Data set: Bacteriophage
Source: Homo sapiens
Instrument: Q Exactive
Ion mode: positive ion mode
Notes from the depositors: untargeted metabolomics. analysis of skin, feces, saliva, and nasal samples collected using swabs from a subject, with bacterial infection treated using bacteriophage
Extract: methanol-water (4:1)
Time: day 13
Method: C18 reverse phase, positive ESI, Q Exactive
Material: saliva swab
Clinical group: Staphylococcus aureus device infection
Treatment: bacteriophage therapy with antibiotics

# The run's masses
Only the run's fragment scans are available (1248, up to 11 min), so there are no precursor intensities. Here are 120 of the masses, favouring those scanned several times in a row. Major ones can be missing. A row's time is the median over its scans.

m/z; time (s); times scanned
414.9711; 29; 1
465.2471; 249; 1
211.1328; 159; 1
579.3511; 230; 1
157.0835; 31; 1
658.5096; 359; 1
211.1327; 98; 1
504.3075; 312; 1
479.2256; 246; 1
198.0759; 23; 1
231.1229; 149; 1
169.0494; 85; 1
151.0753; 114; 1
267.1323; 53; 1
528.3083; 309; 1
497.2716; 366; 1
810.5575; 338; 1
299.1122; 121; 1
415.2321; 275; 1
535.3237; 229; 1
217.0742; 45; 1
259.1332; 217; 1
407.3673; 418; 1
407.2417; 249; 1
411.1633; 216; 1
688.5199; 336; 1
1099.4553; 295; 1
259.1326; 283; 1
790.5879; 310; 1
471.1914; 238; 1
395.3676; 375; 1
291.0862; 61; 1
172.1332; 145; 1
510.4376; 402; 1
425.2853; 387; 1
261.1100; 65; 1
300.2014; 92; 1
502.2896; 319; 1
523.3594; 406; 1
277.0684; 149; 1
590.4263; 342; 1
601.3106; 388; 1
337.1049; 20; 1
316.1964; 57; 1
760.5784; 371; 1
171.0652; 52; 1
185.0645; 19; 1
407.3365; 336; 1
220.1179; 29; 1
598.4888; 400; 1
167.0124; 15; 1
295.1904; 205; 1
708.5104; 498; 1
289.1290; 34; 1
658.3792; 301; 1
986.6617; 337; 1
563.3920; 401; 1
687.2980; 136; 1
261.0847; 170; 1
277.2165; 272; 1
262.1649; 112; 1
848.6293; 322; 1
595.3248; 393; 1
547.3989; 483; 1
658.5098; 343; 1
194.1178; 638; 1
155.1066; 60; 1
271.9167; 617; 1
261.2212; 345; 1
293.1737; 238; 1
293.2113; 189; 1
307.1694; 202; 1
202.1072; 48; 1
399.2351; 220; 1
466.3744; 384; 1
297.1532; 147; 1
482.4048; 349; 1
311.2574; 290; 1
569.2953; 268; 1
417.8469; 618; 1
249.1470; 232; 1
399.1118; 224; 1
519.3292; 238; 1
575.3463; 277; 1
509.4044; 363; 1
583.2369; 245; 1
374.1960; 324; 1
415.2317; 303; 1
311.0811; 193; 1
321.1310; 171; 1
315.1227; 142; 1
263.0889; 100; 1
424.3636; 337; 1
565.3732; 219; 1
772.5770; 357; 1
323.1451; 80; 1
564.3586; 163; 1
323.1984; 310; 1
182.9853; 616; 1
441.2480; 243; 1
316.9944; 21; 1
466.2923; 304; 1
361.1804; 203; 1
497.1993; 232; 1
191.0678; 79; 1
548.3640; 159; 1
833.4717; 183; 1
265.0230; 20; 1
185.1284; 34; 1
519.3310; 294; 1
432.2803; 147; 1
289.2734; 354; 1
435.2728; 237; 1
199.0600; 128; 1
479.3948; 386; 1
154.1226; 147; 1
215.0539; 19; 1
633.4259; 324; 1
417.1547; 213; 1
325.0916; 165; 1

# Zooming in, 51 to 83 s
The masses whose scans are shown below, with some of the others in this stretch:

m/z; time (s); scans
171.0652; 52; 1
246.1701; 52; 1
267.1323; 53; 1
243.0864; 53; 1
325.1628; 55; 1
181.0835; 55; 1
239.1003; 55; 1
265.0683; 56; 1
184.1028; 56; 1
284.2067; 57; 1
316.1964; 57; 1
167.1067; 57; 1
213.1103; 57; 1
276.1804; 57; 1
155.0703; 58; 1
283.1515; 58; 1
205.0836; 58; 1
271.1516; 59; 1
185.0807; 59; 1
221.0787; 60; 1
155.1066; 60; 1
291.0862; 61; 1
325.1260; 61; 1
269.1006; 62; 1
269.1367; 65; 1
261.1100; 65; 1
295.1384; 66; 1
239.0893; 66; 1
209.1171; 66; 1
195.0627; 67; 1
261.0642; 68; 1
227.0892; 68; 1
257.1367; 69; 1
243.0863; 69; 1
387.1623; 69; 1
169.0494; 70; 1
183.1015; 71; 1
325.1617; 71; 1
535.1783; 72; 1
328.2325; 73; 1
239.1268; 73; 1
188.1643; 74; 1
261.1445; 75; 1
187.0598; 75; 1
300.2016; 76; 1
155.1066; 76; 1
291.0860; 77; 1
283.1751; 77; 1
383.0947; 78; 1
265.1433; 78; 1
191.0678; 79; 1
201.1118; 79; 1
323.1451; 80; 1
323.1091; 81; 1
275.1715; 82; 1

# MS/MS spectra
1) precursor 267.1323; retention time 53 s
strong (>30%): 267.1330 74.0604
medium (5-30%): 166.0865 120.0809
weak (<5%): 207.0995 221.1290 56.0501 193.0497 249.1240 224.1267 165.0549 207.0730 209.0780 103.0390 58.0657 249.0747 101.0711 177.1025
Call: By mass alone: 166.0865 C9H12NO2+, 120.0809 C8H10N+, 74.0604 C3H8NO+, 56.0501 C3H6N+.

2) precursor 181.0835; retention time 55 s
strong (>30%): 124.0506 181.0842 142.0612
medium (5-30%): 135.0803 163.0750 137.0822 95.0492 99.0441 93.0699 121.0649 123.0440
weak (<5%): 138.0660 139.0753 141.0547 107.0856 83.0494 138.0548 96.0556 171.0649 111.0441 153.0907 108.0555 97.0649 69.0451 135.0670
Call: The ion is C8H14NaO3+. Another ion of the same compound would help confirm this.

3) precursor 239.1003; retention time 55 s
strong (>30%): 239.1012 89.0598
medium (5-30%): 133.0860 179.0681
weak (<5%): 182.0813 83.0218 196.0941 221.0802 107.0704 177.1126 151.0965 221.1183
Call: Likely formula C9H16N2O4 ([M+Na]+, ion C9H16N2NaO4+). Confidence 0.77.
Assigned peaks:
89.0598 C4H9O2+ (loss of C5H7N2NaO2)
133.0860 C6H13O3+ (loss of C3H3N2NaO)
179.0681 C8H12NaO3+ (loss of CH4N2O)
182.0813 C9H12NO3+
196.0941 C8H15NNaO3+ (loss of HNCO)
239.1012 C9H16N2NaO4+ precursor

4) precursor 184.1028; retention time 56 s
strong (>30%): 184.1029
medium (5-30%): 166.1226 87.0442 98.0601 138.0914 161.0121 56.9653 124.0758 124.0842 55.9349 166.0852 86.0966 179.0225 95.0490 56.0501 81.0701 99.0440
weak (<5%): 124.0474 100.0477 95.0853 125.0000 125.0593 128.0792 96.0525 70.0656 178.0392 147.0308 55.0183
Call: Not annotated.

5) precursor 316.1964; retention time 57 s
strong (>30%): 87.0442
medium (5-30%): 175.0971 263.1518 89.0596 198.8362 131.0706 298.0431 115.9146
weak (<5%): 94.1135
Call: Tentative composition C12H30NO8+. Confidence 0.66.
Assigned peaks:
87.0442 C4H7O2+
89.0596 C4H9O2+
131.0706 C6H11O3+

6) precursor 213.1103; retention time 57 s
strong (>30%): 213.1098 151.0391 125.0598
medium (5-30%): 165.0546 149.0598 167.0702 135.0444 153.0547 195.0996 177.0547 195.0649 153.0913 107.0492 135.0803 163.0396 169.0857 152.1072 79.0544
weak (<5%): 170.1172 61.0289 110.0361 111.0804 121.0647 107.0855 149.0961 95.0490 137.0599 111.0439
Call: Tentative composition C9H18NaO4+. The call may need more than this one scan.

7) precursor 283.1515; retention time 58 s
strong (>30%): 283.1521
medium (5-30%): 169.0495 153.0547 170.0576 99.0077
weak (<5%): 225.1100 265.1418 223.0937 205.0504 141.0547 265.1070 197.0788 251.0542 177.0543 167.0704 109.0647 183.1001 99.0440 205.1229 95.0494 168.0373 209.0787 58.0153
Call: Losses from the precursor: H2O to 265.1418. By mass alone: 99.0440 C5H7O2+.

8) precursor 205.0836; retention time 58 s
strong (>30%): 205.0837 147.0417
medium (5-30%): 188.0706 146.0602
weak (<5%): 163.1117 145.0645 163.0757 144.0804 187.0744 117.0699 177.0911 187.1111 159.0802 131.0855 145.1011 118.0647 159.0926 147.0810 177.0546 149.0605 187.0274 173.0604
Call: Tentative composition C10H14NaO3+. A better scan would help confirm this. Confidence 0.71.
Assigned peaks:
145.0645 C10H9O+
147.0417 C7H8NaO2+ (loss of C3H6O)
163.0757 C10H11O2+
205.0837 C10H14NaO3+ precursor
Candidates for C10H14O3 [M+Na]+, with the chance of each:
2,2,6-trimethyl-7,7a-dihydro-3aH-1,3-benzodioxol-4-one, CC1=CC(=O)C2OC(C)(C)OC2C1 (6%)
2,2-dimethyl-4,4a,8,8a-tetrahydro-1,3-benzodioxin-5-one, CC1(C)OCC2C(=O)C=CCC2O1 (4%)
5-[(4S)-2,2-dimethyl-1,3-dioxolan-4-yl]penta-2,4-dienal, CC1(C)OCC(C=CC=CC=O)O1 (4%)
2,2,3a-trimethyl-4,7a-dihydro-1,3-benzodioxol-5-one, CC1(C)OC2C=CC(=O)CC2(C)O1 (3%)
something else (83%)

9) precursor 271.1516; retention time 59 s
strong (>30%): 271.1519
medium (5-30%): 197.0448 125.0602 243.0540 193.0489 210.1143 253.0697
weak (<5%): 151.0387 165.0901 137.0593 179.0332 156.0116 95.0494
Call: No confident match or formula.

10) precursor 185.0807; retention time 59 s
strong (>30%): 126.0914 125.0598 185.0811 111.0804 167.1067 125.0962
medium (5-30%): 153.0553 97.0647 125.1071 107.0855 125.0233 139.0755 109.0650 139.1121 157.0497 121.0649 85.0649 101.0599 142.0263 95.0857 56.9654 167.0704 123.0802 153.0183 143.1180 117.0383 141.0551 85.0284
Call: Likely formula C9H12O4 ([M+H]+, ion C9H13O4+). Confidence 0.86.
Assigned peaks:
85.0284 C4H5O2+ (loss of C5H8O2)
85.0649 C5H9O+ (loss of C4H4O3)
95.0857 C7H11+ (loss of C2H2O4)
97.0647 C6H9O+ (loss of C3H4O3)
101.0599 C5H9O2+ (loss of C4H4O2)
107.0855 C8H11+ (loss of CH2O4)
109.0650 C7H9O+ (loss of C2H4O3)
111.0804 C7H11O+ (loss of C2H2O3)
121.0649 C8H9O+ (loss of CH2O2 + H2O)
123.0802 C8H11O+ (loss of CH2O3)
125.0233 C6H5O3+ (loss of C3H8O)
125.0598 C7H9O2+ (loss of C2H4O2)
139.0755 C8H11O2+ (loss of CH2O2)
141.0551 C7H9O3+ (loss of C2H4O)
142.0263 C6H6O4+•
153.0553 C8H9O3+ (loss of CH4O)
157.0497 C7H9O4+ (loss of C2H4)
167.0704 C9H11O3+ (loss of H2O)
185.0811 C9H13O4+ precursor
Candidates for C9H12O4 [M+H]+, with the chance of each:
Vanylglycol, COc1cc(C(O)CO)ccc1O (15%)
2-(dimethoxymethyl)benzene-1,4-diol, COC(OC)c1cc(O)ccc1O (4%)
something else (81%)

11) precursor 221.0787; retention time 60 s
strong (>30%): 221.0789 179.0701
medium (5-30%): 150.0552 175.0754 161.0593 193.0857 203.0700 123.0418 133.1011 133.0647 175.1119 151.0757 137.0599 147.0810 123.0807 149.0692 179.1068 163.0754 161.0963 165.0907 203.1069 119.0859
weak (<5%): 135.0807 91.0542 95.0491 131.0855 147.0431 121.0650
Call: Tentative composition C10H14NaO4+. A better scan would help confirm this. Confidence 0.79.
Assigned peaks:
91.0542 C7H7+ (loss of C3H7NaO4)
95.0491 C6H7O+ (loss of C4H7NaO3)
119.0859 C9H11+ (loss of CH3NaO4)
121.0650 C8H9O+ (loss of C2H5NaO3)
123.0418 C5H8NaO2+ (loss of C5H6O2)
123.0807 C8H11O+ (loss of C2H3NaO3)
133.0647 C9H9O+
135.0807 C9H11O+ (loss of CH3NaO3)
137.0599 C8H9O2+ (loss of C2H5NaO2)
147.0810 C10H11O+
151.0757 C9H11O2+ (loss of CH3NaO2)
161.0593 C10H9O2+
163.0754 C10H11O2+
179.0701 C10H11O3+
221.0789 C10H14NaO4+ precursor

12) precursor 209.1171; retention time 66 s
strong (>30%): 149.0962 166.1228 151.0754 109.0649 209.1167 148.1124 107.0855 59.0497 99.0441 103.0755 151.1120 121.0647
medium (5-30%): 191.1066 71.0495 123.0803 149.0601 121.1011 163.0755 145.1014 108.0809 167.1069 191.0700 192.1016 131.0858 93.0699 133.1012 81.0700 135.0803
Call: Losses from the precursor: H2O to 191.1066, C2H6O to 163.0755, C2H4O2 to 149.0962, CH2O2 + H2O to 145.1014. By mass alone: 167.1069 C10H15O2+, 151.1120 C10H15O+, 149.0962 C10H13O+, 148.1124 C10H14N+, 145.1014 C11H13+, 135.0803 C9H11O+, 133.1012 C10H13+, 131.0858 C10H11+, 123.0803 C8H11O+, 121.1011 C9H13+, 121.0647 C8H9O+, 109.0649 C7H9O+, 107.0855 C8H11+, 103.0755 C5H11O2+, 99.0441 C5H7O2+, 93.0699 C7H9+, 81.0700 C6H9+, 71.0495 C4H7O+, 59.0497 C3H7O+.

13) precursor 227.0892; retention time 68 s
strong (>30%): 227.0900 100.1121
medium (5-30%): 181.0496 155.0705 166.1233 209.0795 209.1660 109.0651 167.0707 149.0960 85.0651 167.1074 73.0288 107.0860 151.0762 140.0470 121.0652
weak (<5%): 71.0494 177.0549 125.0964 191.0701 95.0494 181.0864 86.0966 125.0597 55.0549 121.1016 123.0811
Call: Losses from the precursor: H2O to 209.0795. By mass alone: 155.0705 C8H11O3+, 125.0964 C8H13O+, 85.0651 C5H9O+, 73.0288 C3H5O2+, 71.0494 C4H7O+.

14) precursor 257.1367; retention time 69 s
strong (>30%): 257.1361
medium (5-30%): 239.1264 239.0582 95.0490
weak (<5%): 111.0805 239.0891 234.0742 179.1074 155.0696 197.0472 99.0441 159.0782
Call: Tentative composition C11H22NaO5+. A better scan would help confirm this. Confidence 0.66.
Assigned peaks:
95.0490 C6H7O+
99.0441 C5H7O2+
111.0805 C7H11O+
155.0696 C8H11O3+
179.1074 C11H15O2+
239.1264 C11H20NaO4+ (loss of H2O)
257.1361 C11H22NaO5+ precursor

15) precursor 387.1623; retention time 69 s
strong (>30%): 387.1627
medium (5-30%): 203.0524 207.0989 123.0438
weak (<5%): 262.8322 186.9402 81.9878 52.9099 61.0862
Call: Tentative composition C16H28NaO9+. Confidence 0.89.
Assigned peaks:
123.0438 C7H7O2+
203.0524 C6H12NaO6+ (loss of C10H16O3)
207.0989 C10H16NaO3+ (loss of C6H12O6)
387.1627 C16H28NaO9+ precursor

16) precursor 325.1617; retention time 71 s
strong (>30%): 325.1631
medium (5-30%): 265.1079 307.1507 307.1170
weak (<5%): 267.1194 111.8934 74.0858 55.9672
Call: The ion is C15H26NaO6+. A better scan would help confirm this.

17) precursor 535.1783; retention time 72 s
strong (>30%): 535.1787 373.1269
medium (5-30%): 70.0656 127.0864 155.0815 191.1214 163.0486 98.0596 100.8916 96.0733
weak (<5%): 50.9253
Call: Losses from the precursor: C6H10O5 to 373.1269. By mass alone: 155.0815 C7H11N2O2+, 127.0864 C6H11N2O+, 70.0656 C4H8N+.

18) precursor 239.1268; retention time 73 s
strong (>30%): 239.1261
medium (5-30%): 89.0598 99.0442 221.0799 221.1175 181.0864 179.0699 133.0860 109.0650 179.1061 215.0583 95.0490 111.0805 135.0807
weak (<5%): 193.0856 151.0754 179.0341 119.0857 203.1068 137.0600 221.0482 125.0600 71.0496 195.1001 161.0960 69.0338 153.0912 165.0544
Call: Losses from the precursor: H2O to 221.1175, 2 H2O to 203.1068, C2H6O to 193.0856, C2H4O2 to 179.1061. By mass alone: 153.0912 C9H13O2+, 137.0600 C8H9O2+, 135.0807 C9H11O+, 133.0860 C6H13O3+, 125.0600 C7H9O2+, 119.0857 C9H11+, 111.0805 C7H11O+, 109.0650 C7H9O+, 99.0442 C5H7O2+, 95.0490 C6H7O+, 89.0598 C4H9O2+, 71.0496 C4H7O+, 69.0338 C4H5O+.

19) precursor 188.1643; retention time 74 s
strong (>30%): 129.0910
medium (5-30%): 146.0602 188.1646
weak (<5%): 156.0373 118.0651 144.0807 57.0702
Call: Likely formula C10H22NO2 ([M]+, ion C10H22NO2+). Confidence 0.89. Class: Organonitrogen compounds.
Assigned peaks:
129.0910 C7H13O2+ (loss of C3H9N)
188.1646 C10H22NO2+ precursor
Candidates for C10H22NO2 [M]+, with the chance of each:
trimethyl(2-pentanoyloxyethyl)azanium, CCCCC(=O)OCC[N+](C)(C)C (19%)
trimethyl-[2-(3-methylbutanoyloxy)ethyl]azanium, CC(C)CC(=O)OCC[N+](C)(C)C (16%)
something else (65%)

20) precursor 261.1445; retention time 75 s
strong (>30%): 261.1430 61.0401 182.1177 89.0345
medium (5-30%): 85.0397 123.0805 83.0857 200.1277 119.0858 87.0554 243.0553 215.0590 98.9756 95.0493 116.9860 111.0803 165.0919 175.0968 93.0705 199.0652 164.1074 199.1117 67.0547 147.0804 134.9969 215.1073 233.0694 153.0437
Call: By mass alone: 123.0805 C8H11O+, 119.0858 C9H11+, 111.0803 C7H11O+, 95.0493 C6H7O+, 93.0705 C7H9+, 87.0554 C3H7N2O+, 85.0397 C3H5N2O+, 83.0857 C6H11+, 67.0547 C5H7+. Formula candidates: C11H21N2O5+, score 0.35.

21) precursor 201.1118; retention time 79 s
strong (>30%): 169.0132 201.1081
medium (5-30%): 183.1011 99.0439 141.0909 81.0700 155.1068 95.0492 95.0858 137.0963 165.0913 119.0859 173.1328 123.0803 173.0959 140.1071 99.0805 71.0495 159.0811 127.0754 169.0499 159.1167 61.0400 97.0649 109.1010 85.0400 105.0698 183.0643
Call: Tentative composition C10H17O4+. Confidence 0.56.
Assigned peaks:
71.0495 C4H7O+ (loss of C6H10O3)
81.0700 C6H9+ (loss of C4H8O4)
95.0492 C6H7O+ (loss of C4H10O3)
95.0858 C7H11+ (loss of C3H6O4)
97.0649 C6H9O+ (loss of C4H8O3)
99.0439 C5H7O2+ (loss of C5H10O2)
99.0805 C6H11O+ (loss of C4H6O3)
105.0698 C8H9+
109.1010 C8H13+ (loss of C2H4O4)
119.0859 C9H11+
123.0803 C8H11O+ (loss of C2H6O3)
127.0754 C7H11O2+ (loss of C3H6O2)
137.0963 C9H13O+ (loss of CH2O2 + H2O)
141.0909 C8H13O2+ (loss of C2H4O2)
155.1068 C9H15O2+ (loss of CH2O2)
165.0913 C10H13O2+ (loss of 2 H2O)
183.1011 C10H15O3+ (loss of H2O)

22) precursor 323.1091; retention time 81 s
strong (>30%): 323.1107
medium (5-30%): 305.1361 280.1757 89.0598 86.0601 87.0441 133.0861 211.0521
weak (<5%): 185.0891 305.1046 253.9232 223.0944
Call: By mass alone: 133.0861 C6H13O3+, 89.0598 C4H9O2+, 87.0441 C4H7O2+, 86.0601 C4H8NO+.

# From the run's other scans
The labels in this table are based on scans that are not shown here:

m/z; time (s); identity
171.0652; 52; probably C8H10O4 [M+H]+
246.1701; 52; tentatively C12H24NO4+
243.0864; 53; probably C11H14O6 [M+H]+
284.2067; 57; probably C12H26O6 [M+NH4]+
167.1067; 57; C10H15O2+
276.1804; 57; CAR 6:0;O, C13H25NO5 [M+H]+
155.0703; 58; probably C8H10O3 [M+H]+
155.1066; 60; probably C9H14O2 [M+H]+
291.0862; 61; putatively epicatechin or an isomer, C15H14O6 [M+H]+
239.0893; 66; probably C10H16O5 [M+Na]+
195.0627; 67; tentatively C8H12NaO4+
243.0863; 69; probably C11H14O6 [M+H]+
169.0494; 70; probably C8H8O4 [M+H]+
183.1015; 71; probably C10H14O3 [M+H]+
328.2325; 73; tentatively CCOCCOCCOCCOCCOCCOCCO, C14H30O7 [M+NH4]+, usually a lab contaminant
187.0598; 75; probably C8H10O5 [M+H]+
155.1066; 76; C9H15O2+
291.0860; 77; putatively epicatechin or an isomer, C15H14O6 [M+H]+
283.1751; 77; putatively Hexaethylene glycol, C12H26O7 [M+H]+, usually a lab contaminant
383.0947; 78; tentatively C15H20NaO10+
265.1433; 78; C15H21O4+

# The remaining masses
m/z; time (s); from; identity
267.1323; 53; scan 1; unassigned
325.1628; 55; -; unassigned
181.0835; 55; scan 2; probably C8H14NaO3+
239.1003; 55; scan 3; probably C9H16N2O4 [M+Na]+
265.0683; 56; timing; probably [M+Na]+ of the molecule that gives 243.0864 (C11H14O6)
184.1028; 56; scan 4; unassigned
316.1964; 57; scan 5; tentatively C12H30NO8+
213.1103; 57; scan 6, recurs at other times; tentatively C9H18NaO4+ (perhaps background, or a peak's tail)
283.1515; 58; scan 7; unassigned
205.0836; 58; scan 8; tentatively C10H14NaO3+
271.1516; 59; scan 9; unassigned
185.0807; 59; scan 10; probably C9H12O4 [M+H]+
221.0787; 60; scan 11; tentatively C10H14NaO4+
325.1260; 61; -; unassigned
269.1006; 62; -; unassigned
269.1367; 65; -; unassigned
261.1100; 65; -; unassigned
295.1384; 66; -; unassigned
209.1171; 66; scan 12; unassigned
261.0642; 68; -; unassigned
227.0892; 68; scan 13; unassigned
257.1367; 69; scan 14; tentatively C11H22NaO5+
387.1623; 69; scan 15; tentatively C16H28NaO9+
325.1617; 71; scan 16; probably C15H26NaO6+
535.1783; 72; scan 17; unassigned
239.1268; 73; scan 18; unassigned
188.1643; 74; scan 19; probably C10H22NO2 [M]+
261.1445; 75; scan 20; unassigned
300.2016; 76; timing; probably [M+NH4]+ of the molecule that gives 283.1751 (putatively Hexaethylene glycol), usually a lab contaminant
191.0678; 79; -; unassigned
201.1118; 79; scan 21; tentatively C10H17O4+
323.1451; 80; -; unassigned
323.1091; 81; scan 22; unassigned
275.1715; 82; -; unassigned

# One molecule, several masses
- At 53 s, 2 masses probably come from one molecule, C11H14O6: 243.0864 [M+H]+ and 265.0683 [M+Na]+.
- At 77 s, 2 masses probably come from one molecule, putatively Hexaethylene glycol (C12H26O7), usually a lab contaminant: 283.1751 [M+H]+ and 300.2016 [M+NH4]+.